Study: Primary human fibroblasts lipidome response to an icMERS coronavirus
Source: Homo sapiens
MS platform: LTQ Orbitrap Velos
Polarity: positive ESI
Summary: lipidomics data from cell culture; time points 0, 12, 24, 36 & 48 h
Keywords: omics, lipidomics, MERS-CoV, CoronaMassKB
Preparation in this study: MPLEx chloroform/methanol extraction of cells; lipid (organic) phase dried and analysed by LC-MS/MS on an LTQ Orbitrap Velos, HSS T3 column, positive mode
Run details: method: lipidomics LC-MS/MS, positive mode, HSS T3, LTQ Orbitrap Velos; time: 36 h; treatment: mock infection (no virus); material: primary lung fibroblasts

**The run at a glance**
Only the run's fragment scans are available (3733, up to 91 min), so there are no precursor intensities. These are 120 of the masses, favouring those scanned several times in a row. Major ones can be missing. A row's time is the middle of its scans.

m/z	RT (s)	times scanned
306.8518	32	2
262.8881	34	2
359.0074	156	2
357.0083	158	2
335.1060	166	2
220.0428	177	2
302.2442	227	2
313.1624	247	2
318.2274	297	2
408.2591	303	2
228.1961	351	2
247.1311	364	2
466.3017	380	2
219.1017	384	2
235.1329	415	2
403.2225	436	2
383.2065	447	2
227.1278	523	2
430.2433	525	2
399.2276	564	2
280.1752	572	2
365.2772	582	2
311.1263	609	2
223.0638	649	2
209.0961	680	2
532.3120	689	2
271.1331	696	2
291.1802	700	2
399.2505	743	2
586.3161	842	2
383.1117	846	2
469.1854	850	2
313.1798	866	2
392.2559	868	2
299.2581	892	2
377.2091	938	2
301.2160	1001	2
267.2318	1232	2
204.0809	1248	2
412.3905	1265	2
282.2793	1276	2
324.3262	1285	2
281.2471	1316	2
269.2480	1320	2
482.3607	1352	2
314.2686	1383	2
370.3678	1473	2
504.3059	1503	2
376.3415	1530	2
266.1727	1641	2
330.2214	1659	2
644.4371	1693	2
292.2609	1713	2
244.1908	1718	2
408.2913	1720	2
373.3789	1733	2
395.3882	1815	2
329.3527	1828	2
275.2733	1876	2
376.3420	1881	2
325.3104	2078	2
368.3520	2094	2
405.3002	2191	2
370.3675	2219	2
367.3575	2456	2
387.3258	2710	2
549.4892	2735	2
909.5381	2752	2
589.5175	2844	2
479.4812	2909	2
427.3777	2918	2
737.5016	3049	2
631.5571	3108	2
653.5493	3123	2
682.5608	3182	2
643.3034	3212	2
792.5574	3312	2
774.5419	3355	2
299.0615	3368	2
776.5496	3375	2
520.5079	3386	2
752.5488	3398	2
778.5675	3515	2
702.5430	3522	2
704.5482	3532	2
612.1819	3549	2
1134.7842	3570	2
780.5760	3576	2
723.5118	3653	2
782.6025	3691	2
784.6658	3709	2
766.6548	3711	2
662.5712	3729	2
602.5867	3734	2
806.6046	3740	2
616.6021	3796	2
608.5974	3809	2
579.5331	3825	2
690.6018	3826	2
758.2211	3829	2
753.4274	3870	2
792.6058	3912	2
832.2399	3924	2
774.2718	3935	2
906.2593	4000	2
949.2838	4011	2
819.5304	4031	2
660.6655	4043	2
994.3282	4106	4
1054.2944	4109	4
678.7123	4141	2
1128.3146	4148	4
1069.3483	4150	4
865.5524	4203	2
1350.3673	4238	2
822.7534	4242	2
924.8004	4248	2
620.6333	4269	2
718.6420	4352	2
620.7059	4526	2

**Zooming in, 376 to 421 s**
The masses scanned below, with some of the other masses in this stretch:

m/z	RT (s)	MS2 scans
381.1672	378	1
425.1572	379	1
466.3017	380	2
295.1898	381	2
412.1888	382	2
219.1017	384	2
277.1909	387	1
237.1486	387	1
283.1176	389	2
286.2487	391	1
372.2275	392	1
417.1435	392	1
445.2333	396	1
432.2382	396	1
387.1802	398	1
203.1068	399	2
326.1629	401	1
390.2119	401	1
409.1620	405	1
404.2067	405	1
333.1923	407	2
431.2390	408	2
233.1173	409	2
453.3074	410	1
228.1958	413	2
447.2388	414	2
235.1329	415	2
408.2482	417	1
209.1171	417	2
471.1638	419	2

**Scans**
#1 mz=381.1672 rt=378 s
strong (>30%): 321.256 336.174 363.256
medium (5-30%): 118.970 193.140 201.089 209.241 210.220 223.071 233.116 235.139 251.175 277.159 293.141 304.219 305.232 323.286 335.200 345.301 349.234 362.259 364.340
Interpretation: Tentative composition C21H26NaO5+. This ion alone may not settle the call.

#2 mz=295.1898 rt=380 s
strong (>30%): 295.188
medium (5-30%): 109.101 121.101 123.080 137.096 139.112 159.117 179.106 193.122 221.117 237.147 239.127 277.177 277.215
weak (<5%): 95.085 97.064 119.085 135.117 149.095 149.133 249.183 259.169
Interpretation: Mass differences fit 2 H2O to 259.169, C4H8 to 239.127, C6H10O4 to 149.133. Fragments with one fitting formula: 159.117 C12H15+, 149.133 C11H17+, 139.112 C9H15O+, 137.096 C9H13O+, 135.117 C10H15+, 123.080 C8H11O+, 121.101 C9H13+, 119.085 C9H11+, 109.101 C8H13+, 95.085 C7H11+. Formula: undetermined. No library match.

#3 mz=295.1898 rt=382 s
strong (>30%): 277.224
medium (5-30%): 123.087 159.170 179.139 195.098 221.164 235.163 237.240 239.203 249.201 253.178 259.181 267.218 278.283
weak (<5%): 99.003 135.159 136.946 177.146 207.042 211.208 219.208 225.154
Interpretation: Composition C17H27O4+; not identified further. A better scan would help confirm this. Much of the strong signal is not assigned to this ion.

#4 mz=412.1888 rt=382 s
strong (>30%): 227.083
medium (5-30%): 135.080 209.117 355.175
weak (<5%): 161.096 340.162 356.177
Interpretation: [M+NH4]+ of C21H27ClO5, probably CC(C)(c1ccc(OCC(O)CO)cc1)c1ccc(OCC(O)CCl)cc1. Class: Benzene and substituted derivatives.
Assigned peaks: 227.083 C12H16ClO2+ (piece *C(C)(C)c1ccc(OCC(O)CCl)cc1) | 209.117 C12H17O3+ (piece *C(C)(C)c1ccc(OCC(O)CO)cc1) | 135.080 C9H11O+
Chance of each structure for C21H27ClO5 [M+NH4]+: CC(C)(c1ccc(OCC(O)CO)cc1)c1ccc(OCC(O)CCl)cc1 0.80 | none of these 0.20

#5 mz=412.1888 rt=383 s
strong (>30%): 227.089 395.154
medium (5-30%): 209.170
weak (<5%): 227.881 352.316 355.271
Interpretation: Composition C21H31ClNO5+; not identified further. A better scan would help confirm this. Much of the strong signal is not assigned to this ion.

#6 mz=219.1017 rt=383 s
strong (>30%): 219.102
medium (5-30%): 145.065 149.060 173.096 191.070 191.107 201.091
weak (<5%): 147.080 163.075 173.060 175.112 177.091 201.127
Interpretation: Composition C13H15O3+; not identified further.
Assigned peaks: 219.102 C13H15O3+ (precursor) | 201.091 C13H13O2+ loss of H2O | 191.107 C12H15O2+ loss of CO | 191.070 C11H11O3+ loss of C2H4 | 177.091 C11H13O2+ loss of C2H2O | 175.112 C12H15O+ loss of CO2 | 173.096 C12H13O+ loss of CH2O2 | 173.060 C11H9O2+ loss of C2H6O | 163.075 C10H11O2+ loss of C3H4O | 149.060 C9H9O2+ loss of C4H6O | 147.080 C10H11O+ loss of C3H4O2 | 145.065 C10H9O+ loss of C3H6O2

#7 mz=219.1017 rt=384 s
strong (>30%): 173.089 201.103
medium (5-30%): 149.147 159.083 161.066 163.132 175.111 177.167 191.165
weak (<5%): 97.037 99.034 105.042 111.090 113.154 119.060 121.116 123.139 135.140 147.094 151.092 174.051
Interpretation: Composition C13H15O3+; not identified further. A better scan would help confirm this. Much of the strong signal is not assigned to this ion.

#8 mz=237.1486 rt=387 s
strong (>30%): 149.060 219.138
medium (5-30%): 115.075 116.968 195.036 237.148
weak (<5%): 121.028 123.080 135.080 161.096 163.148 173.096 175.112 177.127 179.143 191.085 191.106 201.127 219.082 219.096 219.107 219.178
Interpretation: Composition C14H21O3+; not identified further.
Assigned peaks: 237.148 C14H21O3+ (precursor) | 219.138 C14H19O2+ loss of H2O | 149.060 C9H9O2+ loss of C5H12O | 115.075 C6H11O2+

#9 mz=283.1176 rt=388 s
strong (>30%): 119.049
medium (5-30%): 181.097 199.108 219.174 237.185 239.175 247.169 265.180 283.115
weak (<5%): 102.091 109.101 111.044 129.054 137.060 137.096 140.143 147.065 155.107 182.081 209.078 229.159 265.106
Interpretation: Ion C14H19O6+, likely [M+H]+ of C14H18O6; structure open.
Assigned peaks: 283.115 C14H19O6+ (precursor) | 137.060 C8H9O2+ | 119.049 C8H7O+

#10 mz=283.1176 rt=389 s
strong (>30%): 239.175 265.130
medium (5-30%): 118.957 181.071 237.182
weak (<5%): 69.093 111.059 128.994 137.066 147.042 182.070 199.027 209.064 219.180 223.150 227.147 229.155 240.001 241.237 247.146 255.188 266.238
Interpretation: Tentative composition C14H19O6+. A better scan would help confirm this. Much of the strong signal is not assigned to this ion.

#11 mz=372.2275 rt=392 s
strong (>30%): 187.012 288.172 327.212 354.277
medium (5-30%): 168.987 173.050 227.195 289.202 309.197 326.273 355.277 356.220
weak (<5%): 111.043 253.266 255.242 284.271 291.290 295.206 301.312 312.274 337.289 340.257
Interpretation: Tentative composition C21H30N3O3+. Much of the strong signal is not assigned to this ion.

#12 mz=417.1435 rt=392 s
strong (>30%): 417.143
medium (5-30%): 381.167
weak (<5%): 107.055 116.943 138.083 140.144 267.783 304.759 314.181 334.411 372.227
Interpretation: [M+Na]+ of C21H27ClO5; best candidate, uncertain: CC(C)(c1ccc(OCC(O)CO)cc1)c1ccc(OCC(O)CCl)cc1. This ion alone may not settle the call.
Assigned peaks: 417.143 C21H27ClNaO5+ (precursor) | 381.167 C21H26NaO5+ loss of HCl

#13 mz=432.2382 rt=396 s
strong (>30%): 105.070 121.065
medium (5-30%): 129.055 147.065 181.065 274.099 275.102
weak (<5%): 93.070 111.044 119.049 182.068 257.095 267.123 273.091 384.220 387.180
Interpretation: Tentative composition C24H34NO6+.
Assigned peaks: 267.123 C14H19O5+ | 181.065 C13H9O+ | 147.065 C6H11O4+ | 129.055 C6H9O3+ | 121.065 C8H9O+ | 105.070 C8H9+

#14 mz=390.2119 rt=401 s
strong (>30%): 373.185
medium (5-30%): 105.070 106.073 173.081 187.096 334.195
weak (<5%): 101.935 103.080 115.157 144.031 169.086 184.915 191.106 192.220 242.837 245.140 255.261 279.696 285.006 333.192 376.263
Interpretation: Ion C18H32NO8+, likely [M+NH4]+ of C18H28O8; structure open.
Assigned peaks: 373.185 C18H29O8+ loss of NH3 | 333.192 C16H29O7+ loss of C2H3NO | 187.096 C9H15O4+ | 173.081 C8H13O4+ | 169.086 C9H13O3+ | 105.070 C8H9+
Chance of each structure for C18H28O8 [M+NH4]+: O=C1CCCCC(=O)OCCCOC(=O)CCCCC(=O)OCCCO1 (in silico) 0.10 | CC1OC(=O)CCCC(=O)OC(C)C(C)OC(=O)CCCC(=O)OC1C 0.05 | CC1CCOC(=O)CCCC(=O)OC(C)CCOC(=O)CCCC(=O)O1 0.04 | none of these 0.81

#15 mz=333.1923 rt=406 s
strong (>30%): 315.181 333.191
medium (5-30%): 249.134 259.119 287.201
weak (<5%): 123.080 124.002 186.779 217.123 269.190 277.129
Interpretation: Ion C17H25N4O3+, likely [M+H]+ of C17H24N4O3; structure open.
Assigned peaks: 333.191 C17H25N4O3+ (precursor) | 315.181 C17H23N4O2+ loss of H2O | 277.129 C13H17N4O3+ loss of C4H8 | 259.119 C13H15N4O2+ loss of C4H10O | 249.134 C12H17N4O2+ loss of C5H8O
Chance of each structure for C17H24N4O3 [M+H]+: CN(C)c1cc2c(cc1NC(=O)C(C)(C)C)n(C)c(=O)c(=O)n2C 0.13 | CC(C)c1cnc2c(c1NC(=O)C(C)(C)C)c(=O)n(C)c(=O)n2C 0.07 | CCCc1cnc2c(c1NC(=O)C(C)(C)C)c(=O)n(C)c(=O)n2C 0.05 | none of these 0.75

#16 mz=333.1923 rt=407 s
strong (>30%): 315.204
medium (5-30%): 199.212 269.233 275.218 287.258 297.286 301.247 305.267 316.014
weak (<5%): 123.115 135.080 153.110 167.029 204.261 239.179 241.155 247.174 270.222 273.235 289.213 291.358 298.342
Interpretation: Composition C17H25N4O3+; not identified further. A better scan would help confirm this. Much of the strong signal is not assigned to this ion.

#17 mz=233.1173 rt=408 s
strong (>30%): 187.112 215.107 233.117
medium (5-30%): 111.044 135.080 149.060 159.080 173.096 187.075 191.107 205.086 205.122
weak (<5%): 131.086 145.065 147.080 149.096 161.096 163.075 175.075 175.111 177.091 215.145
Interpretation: Composition C14H17O3+; not identified further.
Assigned peaks: 233.117 C14H17O3+ (precursor) | 215.107 C14H15O2+ loss of H2O | 205.122 C13H17O2+ loss of CO | 205.086 C12H13O3+ loss of C2H4 | 191.107 C12H15O2+ loss of C2H2O | 187.112 C13H15O+ loss of CH2O2 | 187.075 C12H11O2+ loss of C2H6O | 177.091 C11H13O2+ loss of C3H4O | 173.096 C12H13O+ loss of C2H4O2 | 161.096 C11H13O+ loss of C3H4O2 | 159.080 C11H11O+ loss of C3H6O2 | 149.060 C9H9O2+ loss of C5H8O | 135.080 C9H11O+ loss of C5H6O2 | 111.044 C6H7O2+

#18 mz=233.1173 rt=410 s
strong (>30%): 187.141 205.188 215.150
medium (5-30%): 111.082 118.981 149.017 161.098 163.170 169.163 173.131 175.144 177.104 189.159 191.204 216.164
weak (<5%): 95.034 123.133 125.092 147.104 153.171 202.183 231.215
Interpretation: Composition C14H17O3+; not identified further. A better scan would help confirm this. Much of the strong signal is not assigned to this ion.

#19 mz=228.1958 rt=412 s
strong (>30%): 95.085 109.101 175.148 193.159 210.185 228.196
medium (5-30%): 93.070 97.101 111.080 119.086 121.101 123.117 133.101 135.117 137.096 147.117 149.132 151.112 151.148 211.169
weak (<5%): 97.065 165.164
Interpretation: Composition C13H26NO2+; not identified further.
Assigned peaks: 228.196 C13H26NO2+ (precursor) | 211.169 C13H23O2+ loss of NH3 | 210.185 C13H24NO+ loss of H2O | 193.159 C13H21O+ loss of H2O + NH3 | 175.148 C13H19+ loss of 2 H2O + NH3 | 165.164 C12H21+ loss of CH5NO2 | 151.148 C11H19+ loss of C2H7NO2 | 151.112 C10H15O+ | 149.132 C11H17+ | 147.117 C11H15+ | 135.117 C10H15+ | 133.101 C10H13+ | 123.117 C9H15+ | 121.101 C9H13+ | 119.086 C9H11+ | 111.080 C7H11O+ | 109.101 C8H13+ | 97.101 C7H13+ | 97.065 C6H9O+ | 95.085 C7H11+ | 93.070 C7H9+

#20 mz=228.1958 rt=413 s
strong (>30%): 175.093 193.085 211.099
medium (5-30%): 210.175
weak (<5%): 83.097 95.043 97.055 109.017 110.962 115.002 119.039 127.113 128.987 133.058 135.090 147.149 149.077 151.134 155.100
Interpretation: Tentative composition C13H26NO2+. Much of the strong signal is not assigned to this ion.

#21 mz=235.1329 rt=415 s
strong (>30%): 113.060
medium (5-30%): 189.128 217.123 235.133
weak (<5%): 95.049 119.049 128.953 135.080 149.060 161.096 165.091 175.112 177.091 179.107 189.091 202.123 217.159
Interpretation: Composition C14H19O3+; not identified further.
Assigned peaks: 235.133 C14H19O3+ (precursor) | 217.123 C14H17O2+ loss of H2O | 189.128 C13H17O+ loss of CH2O2 | 175.112 C12H15O+ loss of C2H4O2 | 135.080 C9H11O+ | 113.060 C6H9O2+ | 95.049 C6H7O+

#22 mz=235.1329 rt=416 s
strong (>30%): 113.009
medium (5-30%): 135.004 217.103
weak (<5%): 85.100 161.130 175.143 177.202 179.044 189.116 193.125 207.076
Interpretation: Composition C14H19O3+; not identified further. A better scan would help confirm this. Much of the strong signal is not assigned to this ion.

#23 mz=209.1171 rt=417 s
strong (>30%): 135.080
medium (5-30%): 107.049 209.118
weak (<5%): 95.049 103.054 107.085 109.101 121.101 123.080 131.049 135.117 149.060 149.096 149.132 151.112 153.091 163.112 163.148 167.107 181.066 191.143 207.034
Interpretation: Composition C12H17O3+; not identified further.
Assigned peaks: 209.118 C12H17O3+ (precursor) | 135.080 C9H11O+ loss of C3H6O2 | 107.049 C7H7O+

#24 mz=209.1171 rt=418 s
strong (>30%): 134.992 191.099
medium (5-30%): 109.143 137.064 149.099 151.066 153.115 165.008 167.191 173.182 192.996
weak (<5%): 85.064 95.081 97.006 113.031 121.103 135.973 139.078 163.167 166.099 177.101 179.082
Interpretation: Composition C12H17O3+; not identified further. A better scan would help confirm this. Much of the strong signal is not assigned to this ion.

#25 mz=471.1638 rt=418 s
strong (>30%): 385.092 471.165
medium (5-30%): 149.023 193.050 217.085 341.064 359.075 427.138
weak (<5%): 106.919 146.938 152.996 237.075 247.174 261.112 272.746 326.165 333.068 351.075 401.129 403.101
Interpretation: Ion C25H27O9+, likely [M+H]+ of C25H26O9; structure open.
Assigned peaks: 471.165 C25H27O9+ (precursor) | 427.138 C23H23O8+ loss of C2H4O | 403.101 C20H19O9+ loss of C5H8 | 385.092 C20H17O8+ loss of C5H10O | 359.075 C18H15O8+ | 341.064 C18H13O7+ | 261.112 C15H17O4+ | 237.075 C12H13O5+ | 217.085 C13H13O3+ | 193.050 C10H9O4+ | 149.023 C8H5O3+

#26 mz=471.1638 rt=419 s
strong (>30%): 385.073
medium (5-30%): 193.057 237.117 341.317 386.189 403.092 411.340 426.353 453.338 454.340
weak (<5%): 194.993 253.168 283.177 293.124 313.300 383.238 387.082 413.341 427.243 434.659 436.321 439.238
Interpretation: Tentative composition C25H27O9+. A better scan would help confirm this. Much of the strong signal is not assigned to this ion.

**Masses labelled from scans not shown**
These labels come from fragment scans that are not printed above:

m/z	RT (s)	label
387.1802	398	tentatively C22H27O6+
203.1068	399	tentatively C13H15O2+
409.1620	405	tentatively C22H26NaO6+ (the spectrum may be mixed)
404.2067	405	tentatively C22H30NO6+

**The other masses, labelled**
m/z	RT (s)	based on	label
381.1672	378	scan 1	tentatively C21H26NaO5+
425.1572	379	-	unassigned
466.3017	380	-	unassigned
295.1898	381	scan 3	probably C17H27O4+ (the spectrum may be mixed)
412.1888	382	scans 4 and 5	likely CC(C)(c1ccc(OCC(O)CO)cc1)c1ccc(OCC(O)CCl)cc1, C21H27ClO5 [M+NH4]+
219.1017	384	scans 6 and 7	C13H15O3+
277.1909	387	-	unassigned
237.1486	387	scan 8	C14H21O3+
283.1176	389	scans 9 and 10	probably C14H18O6 [M+H]+
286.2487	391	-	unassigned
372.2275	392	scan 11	tentatively C21H30N3O3+ (the spectrum may be mixed)
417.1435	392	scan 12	tentatively CC(C)(c1ccc(OCC(O)CO)cc1)c1ccc(OCC(O)CCl)cc1, C21H27ClO5 [M+Na]+
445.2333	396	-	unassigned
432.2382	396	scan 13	tentatively C24H34NO6+
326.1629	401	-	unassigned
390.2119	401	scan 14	probably C18H28O8 [M+NH4]+
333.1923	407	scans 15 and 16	probably C17H24N4O3 [M+H]+
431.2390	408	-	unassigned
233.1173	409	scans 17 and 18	C14H17O3+
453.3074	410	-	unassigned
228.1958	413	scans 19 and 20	C13H26NO2+
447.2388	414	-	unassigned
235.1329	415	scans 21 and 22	C14H19O3+
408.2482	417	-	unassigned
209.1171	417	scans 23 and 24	C12H17O3+
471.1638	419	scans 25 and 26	probably C25H26O9 [M+H]+